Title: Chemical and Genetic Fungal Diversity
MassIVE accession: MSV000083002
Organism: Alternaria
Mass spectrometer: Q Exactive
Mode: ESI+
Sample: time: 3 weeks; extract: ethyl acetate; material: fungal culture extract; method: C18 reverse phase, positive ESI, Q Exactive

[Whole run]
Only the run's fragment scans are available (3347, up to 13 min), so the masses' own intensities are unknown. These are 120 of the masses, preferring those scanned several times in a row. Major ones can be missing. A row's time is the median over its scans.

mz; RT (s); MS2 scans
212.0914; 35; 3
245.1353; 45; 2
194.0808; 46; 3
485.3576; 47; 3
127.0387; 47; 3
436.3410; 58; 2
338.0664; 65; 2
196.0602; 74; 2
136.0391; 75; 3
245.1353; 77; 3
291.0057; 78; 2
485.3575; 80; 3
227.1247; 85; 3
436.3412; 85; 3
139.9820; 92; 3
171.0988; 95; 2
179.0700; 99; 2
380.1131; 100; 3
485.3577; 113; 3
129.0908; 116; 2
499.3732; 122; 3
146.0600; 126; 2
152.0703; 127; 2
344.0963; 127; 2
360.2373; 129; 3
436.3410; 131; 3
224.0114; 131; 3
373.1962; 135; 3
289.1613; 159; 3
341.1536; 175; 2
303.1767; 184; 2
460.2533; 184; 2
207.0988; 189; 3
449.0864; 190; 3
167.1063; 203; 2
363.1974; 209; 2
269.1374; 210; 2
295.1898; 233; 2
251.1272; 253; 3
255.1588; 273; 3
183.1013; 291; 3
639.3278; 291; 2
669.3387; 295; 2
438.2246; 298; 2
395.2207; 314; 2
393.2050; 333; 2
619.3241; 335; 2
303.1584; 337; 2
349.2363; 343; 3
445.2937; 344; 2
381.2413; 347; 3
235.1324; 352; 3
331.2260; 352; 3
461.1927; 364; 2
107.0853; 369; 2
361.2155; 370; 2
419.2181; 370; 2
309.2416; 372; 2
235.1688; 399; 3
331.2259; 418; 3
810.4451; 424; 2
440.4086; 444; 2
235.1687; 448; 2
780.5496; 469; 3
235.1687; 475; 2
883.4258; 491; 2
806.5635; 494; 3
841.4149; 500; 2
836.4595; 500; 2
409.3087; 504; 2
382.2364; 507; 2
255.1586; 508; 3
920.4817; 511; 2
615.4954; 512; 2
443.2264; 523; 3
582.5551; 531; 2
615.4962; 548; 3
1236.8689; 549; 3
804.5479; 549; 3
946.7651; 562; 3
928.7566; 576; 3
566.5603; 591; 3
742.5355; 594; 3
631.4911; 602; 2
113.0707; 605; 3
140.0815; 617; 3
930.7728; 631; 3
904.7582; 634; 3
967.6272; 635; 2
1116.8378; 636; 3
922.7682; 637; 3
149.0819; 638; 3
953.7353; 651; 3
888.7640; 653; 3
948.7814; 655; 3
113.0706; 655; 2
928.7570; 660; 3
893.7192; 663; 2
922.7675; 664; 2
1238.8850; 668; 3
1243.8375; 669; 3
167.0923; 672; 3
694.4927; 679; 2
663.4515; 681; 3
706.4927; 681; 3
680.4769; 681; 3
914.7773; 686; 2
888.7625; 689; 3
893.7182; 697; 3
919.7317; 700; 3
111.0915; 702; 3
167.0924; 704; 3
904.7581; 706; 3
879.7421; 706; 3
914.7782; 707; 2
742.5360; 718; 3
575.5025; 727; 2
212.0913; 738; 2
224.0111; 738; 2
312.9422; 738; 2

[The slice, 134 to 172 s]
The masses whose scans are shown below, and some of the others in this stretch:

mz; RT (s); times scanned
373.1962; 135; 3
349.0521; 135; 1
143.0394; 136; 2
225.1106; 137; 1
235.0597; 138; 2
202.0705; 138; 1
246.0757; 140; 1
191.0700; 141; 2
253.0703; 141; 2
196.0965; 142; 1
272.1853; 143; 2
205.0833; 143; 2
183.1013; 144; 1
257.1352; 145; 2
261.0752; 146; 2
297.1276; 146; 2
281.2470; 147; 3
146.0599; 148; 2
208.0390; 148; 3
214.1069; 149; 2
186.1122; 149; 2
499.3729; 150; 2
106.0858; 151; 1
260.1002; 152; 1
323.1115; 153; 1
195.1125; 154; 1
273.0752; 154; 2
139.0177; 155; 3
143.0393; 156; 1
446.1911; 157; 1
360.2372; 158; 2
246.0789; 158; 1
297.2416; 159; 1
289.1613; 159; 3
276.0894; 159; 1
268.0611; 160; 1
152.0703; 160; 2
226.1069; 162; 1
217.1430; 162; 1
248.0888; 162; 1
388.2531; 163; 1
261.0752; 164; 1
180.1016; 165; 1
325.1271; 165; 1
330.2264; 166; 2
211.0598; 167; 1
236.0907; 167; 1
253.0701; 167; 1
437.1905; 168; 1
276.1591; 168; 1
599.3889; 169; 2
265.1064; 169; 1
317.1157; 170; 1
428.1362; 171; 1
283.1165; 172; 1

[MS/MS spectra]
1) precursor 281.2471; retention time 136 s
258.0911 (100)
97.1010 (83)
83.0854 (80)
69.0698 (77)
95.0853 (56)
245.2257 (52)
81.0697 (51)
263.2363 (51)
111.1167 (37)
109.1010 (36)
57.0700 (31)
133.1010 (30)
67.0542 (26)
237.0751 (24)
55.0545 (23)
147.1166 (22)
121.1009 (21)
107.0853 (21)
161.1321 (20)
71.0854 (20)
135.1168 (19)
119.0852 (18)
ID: Ion formula C18H33O2+; adduct and structure open.
Peak assignments: 263.2363: C18H31O+ loss of H2O; 245.2257: C18H29+ loss of 2 H2O; 147.1166: C11H15+; 135.1168: C10H15+; 133.1010: C10H13+; 121.1009: C9H13+; 119.0852: C9H11+; 111.1167: C8H15+; 109.1010: C8H13+; 107.0853: C8H11+; 97.1010: C7H13+; 95.0853: C7H11+; 83.0854: C6H11+; 81.0697: C6H9+; 71.0854: C5H11+; 69.0698: C5H9+; 67.0542: C5H7+; 57.0700: C4H9+; 55.0545: C4H7+

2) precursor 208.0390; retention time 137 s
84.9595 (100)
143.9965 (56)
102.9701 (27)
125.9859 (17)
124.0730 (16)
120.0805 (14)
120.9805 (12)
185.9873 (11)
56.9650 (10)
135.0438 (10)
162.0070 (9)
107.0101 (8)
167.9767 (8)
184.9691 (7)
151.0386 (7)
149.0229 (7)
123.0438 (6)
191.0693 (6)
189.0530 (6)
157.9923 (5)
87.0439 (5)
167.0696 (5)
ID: Likely calcium adduct ion: CaC7H10N3O2+.

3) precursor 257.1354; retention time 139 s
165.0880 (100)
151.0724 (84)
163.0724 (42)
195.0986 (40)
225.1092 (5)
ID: Ion formula probably C9H17N6O3+.
Possible structures for C9H16N6O3 [M+H]+ (probability): 0.11 COCNc1nc(NCC=O)nc(NCOC)n1; 0.05 N-[4,6-bis(methoxymethylamino)-1,3,5-triazin-2-yl]acetamide, COCNc1nc(NCOC)nc(NC(C)=O)n1; 0.84 not listed
Peak assignments: 225.1092: C8H13N6O2+ loss of CH4O; 195.0986: C7H11N6O+ loss of C2H6O2; 165.0880: C6H9N6+ loss of C3H8O3; 163.0724: C6H7N6+

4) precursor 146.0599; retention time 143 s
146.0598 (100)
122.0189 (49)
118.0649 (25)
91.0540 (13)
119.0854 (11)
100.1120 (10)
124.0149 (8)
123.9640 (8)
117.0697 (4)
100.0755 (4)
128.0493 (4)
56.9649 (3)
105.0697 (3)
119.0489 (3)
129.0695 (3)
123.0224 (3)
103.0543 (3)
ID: Ion formula probably C9H8NO+.

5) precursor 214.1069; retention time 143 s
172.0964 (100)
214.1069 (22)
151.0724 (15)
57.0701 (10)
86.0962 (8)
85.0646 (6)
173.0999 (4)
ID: Likely formula C10H15NO4 ([M+H]+, ion C10H16NO4+).
Peak assignments: 214.1069: C10H16NO4+ (precursor); 172.0964: C8H14NO3+ loss of C2H2O; 86.0962: C5H12N+; 85.0646: C5H9O+; 57.0701: C4H9+

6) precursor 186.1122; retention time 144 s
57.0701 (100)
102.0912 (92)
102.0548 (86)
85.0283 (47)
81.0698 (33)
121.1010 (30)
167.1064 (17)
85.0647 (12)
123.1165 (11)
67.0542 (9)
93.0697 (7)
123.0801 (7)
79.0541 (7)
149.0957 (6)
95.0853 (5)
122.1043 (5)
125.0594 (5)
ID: Likely formula C9H15NO3 ([M+H]+, ion C9H16NO3+).
Possible structures for C9H15NO3 [M+H]+ (probability): 0.07 CC(=O)CC(=O)NC(=O)CC(C)C (in silico); 0.06 2-methyl-N-(3-oxobutanoyl)butanamide, CCC(C)C(=O)NC(=O)CC(C)=O; 0.04 N-(3-oxobutanoyl)pentanamide, CCCCC(=O)NC(=O)CC(C)=O; 0.83 not listed
Peak assignments: 125.0594: C7H9O2+ loss of C2H7NO; 123.0801: C8H11O+ loss of CH5NO2; 102.0912: C5H12NO+ loss of C4H4O2; 102.0548: C4H8NO2+ loss of C5H8O; 95.0853: C7H11+ loss of C2H5NO3; 93.0697: C7H9+ loss of C2H7NO3; 85.0647: C5H9O+; 85.0283: C4H5O2+; 81.0698: C6H9+; 79.0541: C6H7+; 67.0542: C5H7+; 57.0701: C4H9+

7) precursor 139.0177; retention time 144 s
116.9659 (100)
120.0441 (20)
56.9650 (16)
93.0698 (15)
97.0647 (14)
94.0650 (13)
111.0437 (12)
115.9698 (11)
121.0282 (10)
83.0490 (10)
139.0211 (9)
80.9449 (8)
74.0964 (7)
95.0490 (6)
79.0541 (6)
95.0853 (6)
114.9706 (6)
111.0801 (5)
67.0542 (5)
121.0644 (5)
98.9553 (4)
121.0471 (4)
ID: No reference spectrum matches. Formula: undetermined.

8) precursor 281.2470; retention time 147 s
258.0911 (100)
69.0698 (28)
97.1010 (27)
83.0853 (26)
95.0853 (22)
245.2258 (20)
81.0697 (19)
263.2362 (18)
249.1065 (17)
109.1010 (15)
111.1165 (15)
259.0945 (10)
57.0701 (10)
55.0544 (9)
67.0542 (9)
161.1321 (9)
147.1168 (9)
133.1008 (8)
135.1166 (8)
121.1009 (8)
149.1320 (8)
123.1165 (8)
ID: Ion formula C18H33O2+; adduct and structure open.
Peak assignments: 263.2362: C18H31O+ loss of H2O; 245.2258: C18H29+ loss of 2 H2O; 149.1320: C11H17+; 147.1168: C11H15+; 135.1166: C10H15+; 133.1008: C10H13+; 123.1165: C9H15+; 121.1009: C9H13+; 111.1165: C8H15+; 109.1010: C8H13+; 97.1010: C7H13+; 95.0853: C7H11+; 83.0853: C6H11+; 81.0697: C6H9+; 69.0698: C5H9+; 67.0542: C5H7+; 57.0701: C4H9+; 55.0544: C4H7+

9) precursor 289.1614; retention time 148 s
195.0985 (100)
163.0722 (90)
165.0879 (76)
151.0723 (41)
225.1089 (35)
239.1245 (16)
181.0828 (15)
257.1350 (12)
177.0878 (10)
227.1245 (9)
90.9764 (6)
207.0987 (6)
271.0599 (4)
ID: [M+H]+ of C10H20N6O4; a weak lead is COCNc1nc(NCOC)nc(N(CO)COC)n1 or something close to it.
Possible structures for C10H20N6O4 [M+H]+ (probability): 0.33 COCNc1nc(NCOC)nc(N(CO)COC)n1; 0.23 COCN(CO)c1nc(N)nc(N(COC)COC)n1; 0.44 not listed
Peak assignments: 257.1350: C9H17N6O3+ loss of CH4O; 239.1245: C9H15N6O2+; 227.1245: C8H15N6O2+ loss of C2H6O2; 225.1089: C8H13N6O2+; 207.0987: C8H11N6O+; 195.0985: C7H11N6O+; 177.0878: C7H9N6+

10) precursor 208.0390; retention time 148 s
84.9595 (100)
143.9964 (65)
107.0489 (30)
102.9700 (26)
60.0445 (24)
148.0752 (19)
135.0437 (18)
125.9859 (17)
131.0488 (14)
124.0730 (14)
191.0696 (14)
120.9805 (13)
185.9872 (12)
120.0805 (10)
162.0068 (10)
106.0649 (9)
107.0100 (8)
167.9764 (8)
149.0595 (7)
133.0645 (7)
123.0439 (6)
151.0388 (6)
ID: Likely calcium adduct ion: CaC7H10N3O2+. A better scan would help confirm this.

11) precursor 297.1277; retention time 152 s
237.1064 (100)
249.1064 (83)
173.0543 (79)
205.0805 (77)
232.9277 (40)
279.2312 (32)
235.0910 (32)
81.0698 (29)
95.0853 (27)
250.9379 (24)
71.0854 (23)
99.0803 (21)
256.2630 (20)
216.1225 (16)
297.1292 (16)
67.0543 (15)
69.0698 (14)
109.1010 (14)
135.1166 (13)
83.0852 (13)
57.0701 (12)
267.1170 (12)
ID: Ion formula probably C9H18N6NaO4+.
Possible structures for C9H18N6O4 [M+Na]+ (probability): 0.08 COCNc1nc(NCOC)nc(N(CO)CO)n1; 0.07 COCN(COC)c1nc(N)nc(N(CO)CO)n1; 0.07 COCN(CO)c1nc(N)nc(N(CO)COC)n1 (in silico); 0.78 not listed
Peak assignments: 297.1292: C9H18N6NaO4+ (precursor); 267.1170: C8H16N6NaO3+ loss of CH2O; 249.1064: C8H14N6NaO2+ loss of CH4O2; 237.1064: C7H14N6NaO2+ loss of C2H4O2; 235.0910: C7H12N6NaO2+ loss of C2H6O2; 205.0805: C6H10N6NaO+ loss of C3H8O3; 71.0854: C5H11+; 69.0698: C5H9+; 67.0543: C5H7+; 57.0701: C4H9+

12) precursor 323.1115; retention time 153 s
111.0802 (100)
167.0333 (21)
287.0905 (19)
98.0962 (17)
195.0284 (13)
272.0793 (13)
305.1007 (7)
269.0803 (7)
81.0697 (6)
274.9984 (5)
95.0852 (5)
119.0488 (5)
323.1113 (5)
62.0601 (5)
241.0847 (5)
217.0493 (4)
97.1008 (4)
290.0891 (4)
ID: Likely formula C16H18O7 ([M+H]+, ion C16H19O7+).
Peak assignments: 323.1113: C16H19O7+ (precursor); 305.1007: C16H17O6+ loss of H2O; 287.0905: C16H15O5+ loss of 2 H2O; 269.0803: C16H13O4+ loss of 3 H2O; 241.0847: C15H13O3+; 217.0493: C12H9O4+; 195.0284: C9H7O5+; 167.0333: C8H7O4+; 119.0488: C8H7O+; 111.0802: C7H11O+; 97.1008: C7H13+; 95.0852: C7H11+; 81.0697: C6H9+

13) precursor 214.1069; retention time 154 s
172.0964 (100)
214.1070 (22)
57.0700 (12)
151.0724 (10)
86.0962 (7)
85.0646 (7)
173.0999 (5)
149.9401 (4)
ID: Likely formula C10H15NO4 ([M+H]+, ion C10H16NO4+).
Peak assignments: 214.1070: C10H16NO4+ (precursor); 172.0964: C8H14NO3+ loss of C2H2O; 86.0962: C5H12N+; 85.0646: C5H9O+; 57.0700: C4H9+

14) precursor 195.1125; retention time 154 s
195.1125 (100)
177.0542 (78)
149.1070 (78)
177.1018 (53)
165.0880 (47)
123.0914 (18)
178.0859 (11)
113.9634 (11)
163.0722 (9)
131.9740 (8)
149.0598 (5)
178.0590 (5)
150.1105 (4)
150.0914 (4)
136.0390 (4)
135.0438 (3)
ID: Ion formula C10H15N2O2+; adduct and structure open.
Possible structures for C10H14N2O2 [M+H]+ (probability): 0.11 3-ethyl-4-(1H-imidazol-5-ylmethyl)oxolan-2-one, CCC1C(=O)OCC1Cc1cnc[nH]1; 0.07 Laccarin, CC(O)=C1C(O)=NC2C1=NCCC2C; 0.04 3-(4,5,6,7-tetrahydro-1H-benzimidazol-2-yl)propanoic acid, O=C(O)CCc1nc2c([nH]1)CCCC2; 0.78 not listed
Peak assignments: 195.1125: C10H15N2O2+ (precursor); 178.0859: C10H12NO2+ loss of NH3; 177.1018: C10H13N2O+ loss of H2O; 150.0914: C9H12NO+ loss of CH3NO; 149.1070: C9H13N2+ loss of CH2O2; 149.0598: C9H9O2+ loss of CH6N2; 136.0390: C7H6NO2+ loss of C3H9N; 135.0438: C8H7O2+ loss of C2H8N2; 123.0914: C7H11N2+ loss of C3H4O2

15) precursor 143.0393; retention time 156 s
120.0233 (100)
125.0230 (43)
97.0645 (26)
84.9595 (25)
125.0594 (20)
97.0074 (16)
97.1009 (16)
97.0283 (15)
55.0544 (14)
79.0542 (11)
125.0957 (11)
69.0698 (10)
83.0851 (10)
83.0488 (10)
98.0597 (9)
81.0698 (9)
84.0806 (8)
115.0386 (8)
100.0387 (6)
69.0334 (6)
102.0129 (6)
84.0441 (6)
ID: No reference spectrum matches. Formula: undetermined. Fragments with one fitting formula: 98.0597 C5H8NO+, 97.0645 C6H9O+, 84.0441 C4H6NO+, 83.0488 C5H7O+, 81.0698 C6H9+, 79.0542 C6H7+, 69.0698 C5H9+, 69.0334 C4H5O+.

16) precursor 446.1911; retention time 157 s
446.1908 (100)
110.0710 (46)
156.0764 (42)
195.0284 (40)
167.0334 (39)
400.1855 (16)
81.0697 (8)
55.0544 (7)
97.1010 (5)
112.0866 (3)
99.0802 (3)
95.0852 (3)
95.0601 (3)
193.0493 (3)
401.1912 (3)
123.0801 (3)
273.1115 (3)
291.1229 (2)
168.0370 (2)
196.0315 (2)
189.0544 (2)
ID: Likely formula C22H27N3O7 ([M+H]+, ion C22H28N3O7+).
Peak assignments: 446.1908: C22H28N3O7+ (precursor); 400.1855: C21H26N3O5+ loss of CH2O2; 291.1229: C16H19O5+; 273.1115: C16H17O4+; 195.0284: C9H7O5+; 193.0493: C10H9O4+; 189.0544: C11H9O3+; 167.0334: C8H7O4+; 156.0764: C6H10N3O2+; 123.0801: C8H11O+; 112.0866: C5H10N3+; 110.0710: C5H8N3+; 99.0802: C6H11O+; 97.1010: C7H13+; 95.0852: C7H11+; 95.0601: C5H7N2+; 81.0697: C6H9+; 55.0544: C4H7+

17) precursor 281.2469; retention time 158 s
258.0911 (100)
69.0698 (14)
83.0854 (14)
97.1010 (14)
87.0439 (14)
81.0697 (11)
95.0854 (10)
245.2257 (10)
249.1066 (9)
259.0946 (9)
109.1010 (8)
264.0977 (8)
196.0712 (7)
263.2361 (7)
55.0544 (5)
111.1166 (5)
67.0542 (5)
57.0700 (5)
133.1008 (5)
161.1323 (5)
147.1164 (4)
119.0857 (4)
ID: Ion formula C18H33O2+; adduct and structure open.

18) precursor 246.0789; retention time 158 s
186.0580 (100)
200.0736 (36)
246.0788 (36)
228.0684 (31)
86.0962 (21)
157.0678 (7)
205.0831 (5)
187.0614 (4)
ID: Likely formula C10H15NO4S ([M+H]+, ion C10H16NO4S+).
Peak assignments: 246.0788: C10H16NO4S+ (precursor); 228.0684: C10H14NO3S+ loss of H2O; 200.0736: C9H14NO2S+ loss of CH2O2; 186.0580: C8H12NO2S+ loss of C2H4O2; 157.0678: C8H13OS+ loss of C2H3NO3; 86.0962: C5H12N+

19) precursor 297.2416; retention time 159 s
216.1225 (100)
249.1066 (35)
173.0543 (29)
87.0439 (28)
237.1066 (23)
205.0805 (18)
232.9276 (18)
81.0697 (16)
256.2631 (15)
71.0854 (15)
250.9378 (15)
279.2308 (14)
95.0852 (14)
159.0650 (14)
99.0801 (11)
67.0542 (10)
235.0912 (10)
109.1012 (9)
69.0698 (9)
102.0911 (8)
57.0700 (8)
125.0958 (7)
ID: Ion formula C18H33O3+; adduct and structure open. A better scan would help confirm this. Much of the strong signal is not assigned to this ion.

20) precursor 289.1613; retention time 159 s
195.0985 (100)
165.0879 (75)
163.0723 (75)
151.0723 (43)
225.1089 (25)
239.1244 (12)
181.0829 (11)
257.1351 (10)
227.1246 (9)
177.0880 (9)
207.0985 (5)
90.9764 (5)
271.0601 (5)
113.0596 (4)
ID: [M+H]+ of C10H20N6O4; a weak lead is COCNc1nc(NCOC)nc(N(CO)COC)n1 or something close to it.
Possible structures for C10H20N6O4 [M+H]+ (probability): 0.33 COCNc1nc(NCOC)nc(N(CO)COC)n1; 0.23 COCN(CO)c1nc(N)nc(N(COC)COC)n1; 0.44 not listed
Peak assignments: 257.1351: C9H17N6O3+ loss of CH4O; 239.1244: C9H15N6O2+; 227.1246: C8H15N6O2+ loss of C2H6O2; 225.1089: C8H13N6O2+; 207.0985: C8H11N6O+; 195.0985: C7H11N6O+; 177.0880: C7H9N6+; 113.0596: C6H9O2+

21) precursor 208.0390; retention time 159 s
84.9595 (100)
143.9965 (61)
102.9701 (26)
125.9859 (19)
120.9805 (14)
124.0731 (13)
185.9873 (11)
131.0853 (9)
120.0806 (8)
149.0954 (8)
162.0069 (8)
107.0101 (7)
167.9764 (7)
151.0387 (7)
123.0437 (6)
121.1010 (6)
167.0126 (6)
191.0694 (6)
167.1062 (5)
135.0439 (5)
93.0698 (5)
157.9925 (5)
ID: Likely calcium adduct ion: CaC7H10N3O2+. A better scan would help confirm this.

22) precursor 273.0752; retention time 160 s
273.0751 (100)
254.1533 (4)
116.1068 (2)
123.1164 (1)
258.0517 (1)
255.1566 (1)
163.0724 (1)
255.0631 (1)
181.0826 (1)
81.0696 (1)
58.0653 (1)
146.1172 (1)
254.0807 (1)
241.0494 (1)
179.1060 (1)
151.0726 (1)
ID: Ion formula probably C15H13O5+. A better scan would help confirm this.

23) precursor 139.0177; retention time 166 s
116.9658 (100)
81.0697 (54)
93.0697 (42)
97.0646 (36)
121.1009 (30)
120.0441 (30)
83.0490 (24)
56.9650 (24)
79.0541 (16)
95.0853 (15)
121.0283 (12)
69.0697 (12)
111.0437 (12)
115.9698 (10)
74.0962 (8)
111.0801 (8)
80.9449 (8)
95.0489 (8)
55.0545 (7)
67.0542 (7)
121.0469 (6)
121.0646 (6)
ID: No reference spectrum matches. Formula: undetermined. Fragments with one fitting formula: 55.0545 C4H7+.

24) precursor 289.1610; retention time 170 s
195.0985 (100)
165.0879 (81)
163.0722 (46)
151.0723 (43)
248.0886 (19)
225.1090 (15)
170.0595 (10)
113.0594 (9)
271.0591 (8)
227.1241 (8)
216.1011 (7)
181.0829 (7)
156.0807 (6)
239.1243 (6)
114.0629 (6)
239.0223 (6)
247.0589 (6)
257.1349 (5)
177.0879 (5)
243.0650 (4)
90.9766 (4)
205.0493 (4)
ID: Likely formula C10H20N6O4 ([M+H]+, ion C10H21N6O4+).
Possible structures for C10H20N6O4 [M+H]+ (probability): 0.33 COCNc1nc(NCOC)nc(N(CO)COC)n1; 0.23 COCN(CO)c1nc(N)nc(N(COC)COC)n1; 0.44 not listed
Peak assignments: 257.1349: C9H17N6O3+ loss of CH4O; 239.1243: C9H15N6O2+; 227.1241: C8H15N6O2+ loss of C2H6O2; 225.1090: C8H13N6O2+; 195.0985: C7H11N6O+; 177.0879: C7H9N6+; 113.0594: C6H9O2+

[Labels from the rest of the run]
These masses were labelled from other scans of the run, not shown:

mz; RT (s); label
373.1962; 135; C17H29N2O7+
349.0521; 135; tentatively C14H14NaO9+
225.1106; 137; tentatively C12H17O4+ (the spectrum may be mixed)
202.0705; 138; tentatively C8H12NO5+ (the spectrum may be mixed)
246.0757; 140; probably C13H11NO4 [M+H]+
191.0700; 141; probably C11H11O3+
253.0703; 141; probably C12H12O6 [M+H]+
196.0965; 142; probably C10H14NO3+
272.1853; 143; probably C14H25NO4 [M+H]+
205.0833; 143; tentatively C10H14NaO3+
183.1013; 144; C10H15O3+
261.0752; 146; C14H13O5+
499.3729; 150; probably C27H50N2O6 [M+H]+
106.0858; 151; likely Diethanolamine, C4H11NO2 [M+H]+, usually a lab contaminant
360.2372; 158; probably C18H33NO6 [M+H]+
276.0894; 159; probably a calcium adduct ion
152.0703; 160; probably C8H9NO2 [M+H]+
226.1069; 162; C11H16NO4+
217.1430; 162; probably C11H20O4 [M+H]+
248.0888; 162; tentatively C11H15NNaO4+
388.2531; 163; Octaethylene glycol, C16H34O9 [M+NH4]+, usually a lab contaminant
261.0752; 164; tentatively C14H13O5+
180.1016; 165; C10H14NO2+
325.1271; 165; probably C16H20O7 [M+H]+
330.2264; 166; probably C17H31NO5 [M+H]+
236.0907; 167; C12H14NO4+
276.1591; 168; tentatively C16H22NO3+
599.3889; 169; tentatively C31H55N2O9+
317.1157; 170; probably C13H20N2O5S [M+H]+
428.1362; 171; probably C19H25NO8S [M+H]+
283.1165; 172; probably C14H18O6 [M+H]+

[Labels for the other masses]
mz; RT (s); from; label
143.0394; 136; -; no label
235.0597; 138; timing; probably [M+H-H2O]+ of the molecule that gives 253.0703 (C12H12O6)
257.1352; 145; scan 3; tentatively C9H17N6O3+
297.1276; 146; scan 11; tentatively C9H18N6NaO4+
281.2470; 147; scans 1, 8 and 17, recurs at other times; C18H33O2+ (perhaps background, or a peak's tail)
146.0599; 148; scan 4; tentatively C9H8NO+
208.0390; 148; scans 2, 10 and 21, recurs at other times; probably a calcium adduct ion (perhaps background, or a peak's tail)
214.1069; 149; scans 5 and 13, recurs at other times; probably C10H15NO4 [M+H]+ (perhaps background, or a peak's tail)
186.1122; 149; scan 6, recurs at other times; probably C9H15NO3 [M+H]+ (perhaps background, or a peak's tail)
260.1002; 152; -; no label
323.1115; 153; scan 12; probably C16H18O7 [M+H]+
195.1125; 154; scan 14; C10H15N2O2+
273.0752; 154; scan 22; tentatively C15H13O5+
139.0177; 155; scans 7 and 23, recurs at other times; no label (perhaps background, or a peak's tail)
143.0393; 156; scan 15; no label
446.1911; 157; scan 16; probably C22H27N3O7 [M+H]+
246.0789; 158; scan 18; probably C10H15NO4S [M+H]+
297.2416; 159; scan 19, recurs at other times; probably C18H33O3+ (the spectrum may be mixed) (perhaps background, or a peak's tail)
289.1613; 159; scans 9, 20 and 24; tentatively COCNc1nc(NCOC)nc(N(CO)COC)n1 or an isomer, C10H20N6O4 [M+H]+, usually a lab contaminant
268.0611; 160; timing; probably [M+Na]+ of the molecule that gives 246.0789 (C10H15NO4S)
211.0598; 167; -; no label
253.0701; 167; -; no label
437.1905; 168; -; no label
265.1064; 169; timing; probably [M+H-H2O]+ of the molecule that gives 283.1165 (C14H18O6)

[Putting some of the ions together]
- At 141 s, 2 masses probably come from one molecule, C12H12O6: 253.0703 [M+H]+ and 235.0597 [M+H-H2O]+.
- At 158 s, 2 masses probably come from one molecule, C10H15NO4S: 246.0789 [M+H]+ and 268.0611 [M+Na]+.
- At 172 s, 2 masses probably come from one molecule, C14H18O6: 283.1165 [M+H]+ and 265.1064 [M+H-H2O]+.